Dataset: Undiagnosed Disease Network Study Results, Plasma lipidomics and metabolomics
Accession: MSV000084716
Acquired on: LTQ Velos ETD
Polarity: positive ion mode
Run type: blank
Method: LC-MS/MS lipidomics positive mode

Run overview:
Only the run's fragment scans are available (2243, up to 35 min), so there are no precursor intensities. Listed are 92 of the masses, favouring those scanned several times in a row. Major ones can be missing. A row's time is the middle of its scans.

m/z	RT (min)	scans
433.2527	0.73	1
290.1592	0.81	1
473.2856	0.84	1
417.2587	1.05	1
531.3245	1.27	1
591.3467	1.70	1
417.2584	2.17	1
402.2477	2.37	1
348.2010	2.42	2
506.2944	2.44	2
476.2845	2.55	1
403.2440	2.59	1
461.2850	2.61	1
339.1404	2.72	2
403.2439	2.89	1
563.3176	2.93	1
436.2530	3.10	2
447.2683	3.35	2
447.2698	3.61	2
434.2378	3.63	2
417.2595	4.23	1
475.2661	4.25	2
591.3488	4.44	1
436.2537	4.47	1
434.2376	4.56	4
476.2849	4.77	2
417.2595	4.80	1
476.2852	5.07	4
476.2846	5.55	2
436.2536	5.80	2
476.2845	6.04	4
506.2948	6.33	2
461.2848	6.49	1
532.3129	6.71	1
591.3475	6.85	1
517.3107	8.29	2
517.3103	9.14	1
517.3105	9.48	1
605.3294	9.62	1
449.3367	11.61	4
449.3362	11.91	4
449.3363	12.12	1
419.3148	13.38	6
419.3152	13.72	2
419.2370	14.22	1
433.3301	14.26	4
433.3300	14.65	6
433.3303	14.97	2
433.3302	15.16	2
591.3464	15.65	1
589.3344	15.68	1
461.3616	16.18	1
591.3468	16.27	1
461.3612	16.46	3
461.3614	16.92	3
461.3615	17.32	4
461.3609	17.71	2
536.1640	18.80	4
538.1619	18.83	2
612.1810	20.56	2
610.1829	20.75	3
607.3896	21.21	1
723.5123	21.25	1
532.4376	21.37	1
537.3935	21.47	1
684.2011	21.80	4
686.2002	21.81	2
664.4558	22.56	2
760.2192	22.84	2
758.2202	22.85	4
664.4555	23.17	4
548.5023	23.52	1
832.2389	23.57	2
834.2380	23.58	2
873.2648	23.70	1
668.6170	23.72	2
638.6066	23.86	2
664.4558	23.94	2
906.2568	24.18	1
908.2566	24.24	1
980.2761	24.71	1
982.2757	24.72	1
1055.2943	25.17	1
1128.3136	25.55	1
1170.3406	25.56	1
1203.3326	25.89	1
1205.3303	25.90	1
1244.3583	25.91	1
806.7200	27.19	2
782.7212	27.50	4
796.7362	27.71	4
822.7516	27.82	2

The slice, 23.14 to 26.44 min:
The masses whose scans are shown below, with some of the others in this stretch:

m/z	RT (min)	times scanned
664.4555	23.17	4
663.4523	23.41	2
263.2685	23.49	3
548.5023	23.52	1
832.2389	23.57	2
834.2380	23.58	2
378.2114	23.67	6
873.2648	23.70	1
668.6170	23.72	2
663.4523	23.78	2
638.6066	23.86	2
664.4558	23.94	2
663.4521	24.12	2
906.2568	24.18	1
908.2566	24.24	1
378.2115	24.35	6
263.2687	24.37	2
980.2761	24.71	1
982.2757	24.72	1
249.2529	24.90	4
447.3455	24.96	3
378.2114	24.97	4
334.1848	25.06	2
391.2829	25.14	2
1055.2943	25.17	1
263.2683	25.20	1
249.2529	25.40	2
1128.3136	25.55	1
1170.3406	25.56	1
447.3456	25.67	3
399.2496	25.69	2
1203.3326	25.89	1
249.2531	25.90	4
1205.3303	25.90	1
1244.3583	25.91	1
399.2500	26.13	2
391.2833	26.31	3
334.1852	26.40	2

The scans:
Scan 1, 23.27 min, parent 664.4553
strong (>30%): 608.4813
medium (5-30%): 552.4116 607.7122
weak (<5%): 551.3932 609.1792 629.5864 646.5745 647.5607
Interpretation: Ion formula probably C42H64O4P+. What was isolated is the M+1 isotope of that ion.

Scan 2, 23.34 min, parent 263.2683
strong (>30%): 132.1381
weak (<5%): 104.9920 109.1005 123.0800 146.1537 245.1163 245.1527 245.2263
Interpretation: Ion formula probably C14H35N2O2+.
Fragment ions:
- 132.1381 = C7H18NO+

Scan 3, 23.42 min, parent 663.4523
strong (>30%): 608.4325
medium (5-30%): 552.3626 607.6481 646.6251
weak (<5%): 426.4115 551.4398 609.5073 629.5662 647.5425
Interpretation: [M+H]+ of C42H63O4P, probably Tris(2,4-di-tert-butylphenyl)phosphate, CC(C)(C)c1ccc(OP(=O)(Oc2ccc(C(C)(C)C)cc2C(C)(C)C)Oc2ccc(C(C)(C)C)cc2C(C)(C)C)c(C(C)(C)C)c1. Likely class: Organic phosphoric acids and derivatives. This scan alone may not settle the call.
Fragment ions:
- 608.4325 = C39H61O3P+•
Possible structures for C42H63O4P [M+H]+ (probability):
- Tris(2,4-di-tert-butylphenyl)phosphate, CC(C)(C)c1ccc(OP(=O)(Oc2ccc(C(C)(C)C)cc2C(C)(C)C)Oc2ccc(C(C)(C)C)cc2C(C)(C)C)c(C(C)(C)C)c1 (0.77)
- other (0.23)

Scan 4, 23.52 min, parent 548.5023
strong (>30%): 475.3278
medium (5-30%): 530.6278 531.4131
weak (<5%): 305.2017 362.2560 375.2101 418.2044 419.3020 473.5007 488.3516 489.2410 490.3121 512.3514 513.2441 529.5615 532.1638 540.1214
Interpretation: Ion formula C35H66NO3+; adduct and structure open. This scan alone may not settle the call. Some main peaks are unassigned, so the spectrum may be mixed.

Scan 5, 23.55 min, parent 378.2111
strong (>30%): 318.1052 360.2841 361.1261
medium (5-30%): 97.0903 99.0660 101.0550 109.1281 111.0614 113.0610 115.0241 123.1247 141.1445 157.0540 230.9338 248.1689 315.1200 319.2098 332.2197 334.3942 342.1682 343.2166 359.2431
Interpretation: Ion formula probably C17H32NO8+. This scan alone may not settle the call.

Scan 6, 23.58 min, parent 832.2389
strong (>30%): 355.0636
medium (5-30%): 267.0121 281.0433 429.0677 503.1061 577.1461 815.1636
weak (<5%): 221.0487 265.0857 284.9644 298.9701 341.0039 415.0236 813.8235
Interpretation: Reads as siloxane background ion. This scan alone may not settle the call.

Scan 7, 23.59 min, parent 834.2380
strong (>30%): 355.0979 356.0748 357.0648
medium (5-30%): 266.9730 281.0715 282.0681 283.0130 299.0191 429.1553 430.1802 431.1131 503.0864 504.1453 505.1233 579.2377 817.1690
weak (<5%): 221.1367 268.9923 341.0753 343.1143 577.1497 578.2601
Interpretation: Reads as siloxane background ion. This scan alone may not settle the call.

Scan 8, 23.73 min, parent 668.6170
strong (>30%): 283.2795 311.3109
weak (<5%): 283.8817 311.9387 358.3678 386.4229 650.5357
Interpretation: Ion formula probably C41H82NO5+. This scan alone may not settle the call. Some main peaks are unassigned, so the spectrum may be mixed.

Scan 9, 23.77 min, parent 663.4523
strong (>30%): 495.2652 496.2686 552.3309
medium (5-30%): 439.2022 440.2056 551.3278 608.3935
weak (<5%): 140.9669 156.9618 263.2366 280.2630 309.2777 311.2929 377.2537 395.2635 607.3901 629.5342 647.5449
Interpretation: [M+H]+ of C42H63O4P, probably Tris(2,4-di-tert-butylphenyl)phosphate, CC(C)(C)c1ccc(OP(=O)(Oc2ccc(C(C)(C)C)cc2C(C)(C)C)Oc2ccc(C(C)(C)C)cc2C(C)(C)C)c(C(C)(C)C)c1. Likely class: Organic phosphoric acids and derivatives.
Fragment ions:
- 439.2022 = C26H32O4P+
- 495.2652 = C30H40O4P+
- 551.3278 = C34H48O4P+
- 552.3309 = C34H49O4P+•
- 608.3935 = C38H57O4P+•
Possible structures for C42H63O4P [M+H]+ (probability):
- Tris(2,4-di-tert-butylphenyl)phosphate, CC(C)(C)c1ccc(OP(=O)(Oc2ccc(C(C)(C)C)cc2C(C)(C)C)Oc2ccc(C(C)(C)C)cc2C(C)(C)C)c(C(C)(C)C)c1 (0.81)
- other (0.19)

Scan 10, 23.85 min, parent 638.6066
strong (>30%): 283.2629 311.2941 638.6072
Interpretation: Ion formula probably C40H80NO4+. This scan alone may not settle the call.
Fragment ions:
- 283.2629 = C18H35O2+
- 311.2941 = C20H39O2+
- 638.6072 = C40H80NO4+ precursor

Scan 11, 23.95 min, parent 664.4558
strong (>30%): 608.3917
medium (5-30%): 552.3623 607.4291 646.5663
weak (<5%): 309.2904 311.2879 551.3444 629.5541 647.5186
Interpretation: Ion formula probably C42H64O4P+. What was isolated is the M+1 isotope of that ion.

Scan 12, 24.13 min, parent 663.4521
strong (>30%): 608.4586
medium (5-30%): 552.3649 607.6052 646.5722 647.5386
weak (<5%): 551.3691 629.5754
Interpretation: Ion formula probably C42H64O4P+. This scan alone may not settle the call. Some main peaks are unassigned, so the spectrum may be mixed.

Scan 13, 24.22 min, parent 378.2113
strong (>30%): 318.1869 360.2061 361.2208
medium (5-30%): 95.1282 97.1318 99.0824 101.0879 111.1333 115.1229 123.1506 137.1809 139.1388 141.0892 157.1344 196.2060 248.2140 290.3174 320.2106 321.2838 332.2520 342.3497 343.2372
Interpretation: Ion formula probably C17H32NO8+. This scan alone may not settle the call.

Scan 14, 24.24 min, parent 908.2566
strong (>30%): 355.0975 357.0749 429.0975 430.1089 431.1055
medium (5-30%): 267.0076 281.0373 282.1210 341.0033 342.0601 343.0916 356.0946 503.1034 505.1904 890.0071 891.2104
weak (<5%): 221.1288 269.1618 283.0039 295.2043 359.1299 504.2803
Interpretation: Reads as siloxane background ion. This scan alone may not settle the call.

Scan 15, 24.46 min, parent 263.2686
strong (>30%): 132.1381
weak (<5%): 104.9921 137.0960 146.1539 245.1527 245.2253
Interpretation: Ion formula probably C14H35N2O2+.
Fragment ions:
- 132.1381 = C7H18NO+

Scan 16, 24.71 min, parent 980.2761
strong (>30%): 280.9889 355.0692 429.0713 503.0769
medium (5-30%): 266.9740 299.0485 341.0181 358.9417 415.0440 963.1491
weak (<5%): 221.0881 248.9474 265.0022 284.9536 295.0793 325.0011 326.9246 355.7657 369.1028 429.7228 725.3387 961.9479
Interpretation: Ion C45H51NNaO22+, likely [M+Na]+ of C45H51NO22; structure open. This scan alone may not settle the call.
Fragment ions:
- 280.9889 = C9H6NaO9+

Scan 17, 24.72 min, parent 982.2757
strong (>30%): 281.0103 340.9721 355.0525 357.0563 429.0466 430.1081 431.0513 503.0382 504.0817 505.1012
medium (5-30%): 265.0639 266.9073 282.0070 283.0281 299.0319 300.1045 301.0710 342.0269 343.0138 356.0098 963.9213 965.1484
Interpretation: Ion formula probably C43H52NO25+. This scan alone may not settle the call.
Fragment ions:
- 282.0070 = C7H8NO11+
- 283.0281 = C8H11O11+
- 301.0710 = C16H13O6+
- 343.0138 = C9H11O14+
- 356.0098 = C9H10NO14+
- 430.1081 = C28H16NO4+

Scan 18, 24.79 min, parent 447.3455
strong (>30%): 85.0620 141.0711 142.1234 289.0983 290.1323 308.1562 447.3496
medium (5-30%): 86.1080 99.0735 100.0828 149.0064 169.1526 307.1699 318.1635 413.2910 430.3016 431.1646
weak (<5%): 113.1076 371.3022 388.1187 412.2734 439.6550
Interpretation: Ion formula probably C28H47O4+. This scan alone may not settle the call. Some main peaks are unassigned, so the spectrum may be mixed.

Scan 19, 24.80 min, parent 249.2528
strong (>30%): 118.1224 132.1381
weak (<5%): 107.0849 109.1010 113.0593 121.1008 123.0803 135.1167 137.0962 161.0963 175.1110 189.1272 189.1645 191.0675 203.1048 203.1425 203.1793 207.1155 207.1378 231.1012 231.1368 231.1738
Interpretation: By mass alone: 132.1381 C7H18NO+, 118.1224 C6H16NO+.

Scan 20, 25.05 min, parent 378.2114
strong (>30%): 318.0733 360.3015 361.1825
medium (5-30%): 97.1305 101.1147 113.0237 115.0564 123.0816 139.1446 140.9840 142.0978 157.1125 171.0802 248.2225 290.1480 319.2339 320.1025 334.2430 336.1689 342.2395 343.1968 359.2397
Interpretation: Ion formula probably C17H32NO8+. This scan alone may not settle the call.

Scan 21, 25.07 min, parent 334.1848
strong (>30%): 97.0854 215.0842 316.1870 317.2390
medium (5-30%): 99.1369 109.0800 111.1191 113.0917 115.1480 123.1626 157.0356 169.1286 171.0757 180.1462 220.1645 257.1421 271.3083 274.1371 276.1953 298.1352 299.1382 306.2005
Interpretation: By mass alone: 171.0757 C7H11N2O3+, 115.1480 C8H19+.

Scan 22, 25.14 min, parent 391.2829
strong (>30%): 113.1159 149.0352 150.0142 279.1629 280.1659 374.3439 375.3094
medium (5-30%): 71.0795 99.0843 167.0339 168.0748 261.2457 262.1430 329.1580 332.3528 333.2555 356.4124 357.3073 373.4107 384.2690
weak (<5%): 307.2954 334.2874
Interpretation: Ion formula probably C24H39O4+. Some main peaks are unassigned, so the spectrum may be mixed.

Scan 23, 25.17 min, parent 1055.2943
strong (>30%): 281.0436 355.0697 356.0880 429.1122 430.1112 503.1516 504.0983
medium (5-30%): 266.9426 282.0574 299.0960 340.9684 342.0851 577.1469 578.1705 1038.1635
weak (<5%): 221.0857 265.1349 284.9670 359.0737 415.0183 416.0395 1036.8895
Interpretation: Reads as siloxane background ion. This scan alone may not settle the call.

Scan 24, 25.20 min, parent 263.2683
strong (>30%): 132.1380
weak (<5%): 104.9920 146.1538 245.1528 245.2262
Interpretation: Ion formula probably C14H35N2O2+.
Fragment ions:
- 132.1380 = C7H18NO+

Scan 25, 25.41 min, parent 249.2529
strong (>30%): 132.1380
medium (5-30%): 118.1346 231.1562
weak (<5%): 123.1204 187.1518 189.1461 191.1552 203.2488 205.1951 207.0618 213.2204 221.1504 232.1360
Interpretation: By mass alone: 132.1380 C7H18NO+.

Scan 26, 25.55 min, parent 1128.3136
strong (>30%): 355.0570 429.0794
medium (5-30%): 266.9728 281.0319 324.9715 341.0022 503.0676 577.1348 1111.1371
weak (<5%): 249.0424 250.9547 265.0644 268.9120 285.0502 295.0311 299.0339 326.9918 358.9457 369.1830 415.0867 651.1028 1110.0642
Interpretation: Reads as siloxane background ion. This scan alone may not settle the call.

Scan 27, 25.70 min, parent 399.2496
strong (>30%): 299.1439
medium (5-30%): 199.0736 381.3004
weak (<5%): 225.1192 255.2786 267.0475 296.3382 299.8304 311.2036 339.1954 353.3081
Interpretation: Ion formula C18H40O7P+; adduct and structure open. This scan alone may not settle the call. Some main peaks are unassigned, so the spectrum may be mixed.

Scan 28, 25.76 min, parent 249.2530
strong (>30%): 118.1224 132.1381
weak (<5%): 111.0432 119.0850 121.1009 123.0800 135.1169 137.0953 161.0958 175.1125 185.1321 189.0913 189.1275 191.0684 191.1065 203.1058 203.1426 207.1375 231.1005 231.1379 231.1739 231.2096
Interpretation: By mass alone: 132.1381 C7H18NO+, 118.1224 C6H16NO+.

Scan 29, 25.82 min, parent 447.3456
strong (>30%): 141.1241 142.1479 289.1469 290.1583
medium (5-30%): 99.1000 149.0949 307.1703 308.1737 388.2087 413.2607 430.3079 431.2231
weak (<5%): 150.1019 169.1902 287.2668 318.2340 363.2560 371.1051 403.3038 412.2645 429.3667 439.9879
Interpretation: Ion formula probably C28H47O4+. This scan alone may not settle the call. Some main peaks are unassigned, so the spectrum may be mixed.

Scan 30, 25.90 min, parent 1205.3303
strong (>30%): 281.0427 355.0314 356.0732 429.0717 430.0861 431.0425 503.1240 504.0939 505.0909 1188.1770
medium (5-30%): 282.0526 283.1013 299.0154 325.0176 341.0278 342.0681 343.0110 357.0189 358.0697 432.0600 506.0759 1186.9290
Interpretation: Reads as siloxane background ion. This scan alone may not settle the call.

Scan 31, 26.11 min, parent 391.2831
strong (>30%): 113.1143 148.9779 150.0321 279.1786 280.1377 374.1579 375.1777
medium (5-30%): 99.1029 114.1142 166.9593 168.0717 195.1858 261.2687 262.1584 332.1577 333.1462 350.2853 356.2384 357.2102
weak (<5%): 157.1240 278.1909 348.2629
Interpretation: Ion formula probably C24H39O4+. This scan alone may not settle the call. Some main peaks are unassigned, so the spectrum may be mixed.

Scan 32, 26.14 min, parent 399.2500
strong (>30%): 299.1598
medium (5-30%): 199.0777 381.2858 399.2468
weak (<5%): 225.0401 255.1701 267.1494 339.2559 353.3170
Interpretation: [M+H]+ of C18H39O7P, probably Tri(butoxyethyl)phosphate, CCCCOCCOP(=O)(OCCOCCCC)OCCOCCCC. Likely class: Organic phosphoric acids and derivatives. This scan alone may not settle the call.
Fragment ions:
- 299.1598 = C12H28O6P+
- 399.2468 = C18H40O7P+ precursor
Possible structures for C18H39O7P [M+H]+ (probability):
- Tri(butoxyethyl)phosphate, CCCCOCCOP(=O)(OCCOCCCC)OCCOCCCC (0.85)
- other (0.15)

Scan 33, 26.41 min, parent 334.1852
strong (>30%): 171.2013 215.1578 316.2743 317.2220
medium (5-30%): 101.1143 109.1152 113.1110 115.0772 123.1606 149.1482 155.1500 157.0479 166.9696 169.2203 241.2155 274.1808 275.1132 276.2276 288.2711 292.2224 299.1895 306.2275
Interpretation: Losses from the precursor: C3H9N to 275.1132.

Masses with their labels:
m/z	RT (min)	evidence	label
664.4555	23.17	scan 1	perhaps an isotope peak of C42H64O4P+
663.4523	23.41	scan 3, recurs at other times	likely Tris(2,4-di-tert-butylphenyl)phosphate, C42H63O4P [M+H]+, usually a lab contaminant (perhaps background, or a peak's tail)
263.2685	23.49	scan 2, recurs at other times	tentatively C14H35N2O2+ (perhaps background, or a peak's tail)
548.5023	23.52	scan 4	probably C35H66NO3+ (the spectrum may be mixed)
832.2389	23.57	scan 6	probably a siloxane background ion
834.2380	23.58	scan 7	probably a siloxane background ion
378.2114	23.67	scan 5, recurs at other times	tentatively C17H32NO8+ (perhaps background, or a peak's tail)
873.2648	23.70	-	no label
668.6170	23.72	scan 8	tentatively C41H82NO5+ (the spectrum may be mixed)
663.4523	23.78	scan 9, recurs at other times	likely Tris(2,4-di-tert-butylphenyl)phosphate, C42H63O4P [M+H]+, usually a lab contaminant (perhaps background, or a peak's tail)
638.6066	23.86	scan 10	tentatively C40H80NO4+
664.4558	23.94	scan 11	perhaps an isotope peak of C42H64O4P+
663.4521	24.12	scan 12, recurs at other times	tentatively C42H64O4P+ (the spectrum may be mixed) (perhaps background, or a peak's tail)
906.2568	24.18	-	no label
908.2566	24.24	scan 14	probably a siloxane background ion
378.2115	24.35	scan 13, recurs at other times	tentatively C17H32NO8+ (perhaps background, or a peak's tail)
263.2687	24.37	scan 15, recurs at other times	tentatively C14H35N2O2+ (perhaps background, or a peak's tail)
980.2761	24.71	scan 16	probably C45H51NO22 [M+Na]+
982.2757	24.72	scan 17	tentatively C43H52NO25+
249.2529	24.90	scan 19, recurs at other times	no label (perhaps background, or a peak's tail)
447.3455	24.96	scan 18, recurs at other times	tentatively C28H47O4+ (the spectrum may be mixed) (perhaps background, or a peak's tail)
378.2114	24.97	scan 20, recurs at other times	tentatively C17H32NO8+ (perhaps background, or a peak's tail)
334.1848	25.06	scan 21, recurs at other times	no label (perhaps background, or a peak's tail)
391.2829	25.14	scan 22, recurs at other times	tentatively C24H39O4+ (the spectrum may be mixed) (perhaps background, or a peak's tail)
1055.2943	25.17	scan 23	probably a siloxane background ion
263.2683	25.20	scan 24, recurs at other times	tentatively C14H35N2O2+ (perhaps background, or a peak's tail)
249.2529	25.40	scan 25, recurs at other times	no label (perhaps background, or a peak's tail)
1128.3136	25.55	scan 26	probably a siloxane background ion
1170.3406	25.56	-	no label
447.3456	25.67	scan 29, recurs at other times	tentatively C28H47O4+ (the spectrum may be mixed) (perhaps background, or a peak's tail)
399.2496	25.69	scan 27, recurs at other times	probably C18H40O7P+ (the spectrum may be mixed) (perhaps background, or a peak's tail)
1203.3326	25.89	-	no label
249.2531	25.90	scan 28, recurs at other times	no label (perhaps background, or a peak's tail)
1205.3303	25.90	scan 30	probably a siloxane background ion
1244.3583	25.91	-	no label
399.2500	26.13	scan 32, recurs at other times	likely Tri(butoxyethyl)phosphate, C18H39O7P [M+H]+, usually a lab contaminant (perhaps background, or a peak's tail)
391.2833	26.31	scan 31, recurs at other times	tentatively C24H39O4+ (the spectrum may be mixed) (perhaps background, or a peak's tail)
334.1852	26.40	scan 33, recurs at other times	no label (perhaps background, or a peak's tail)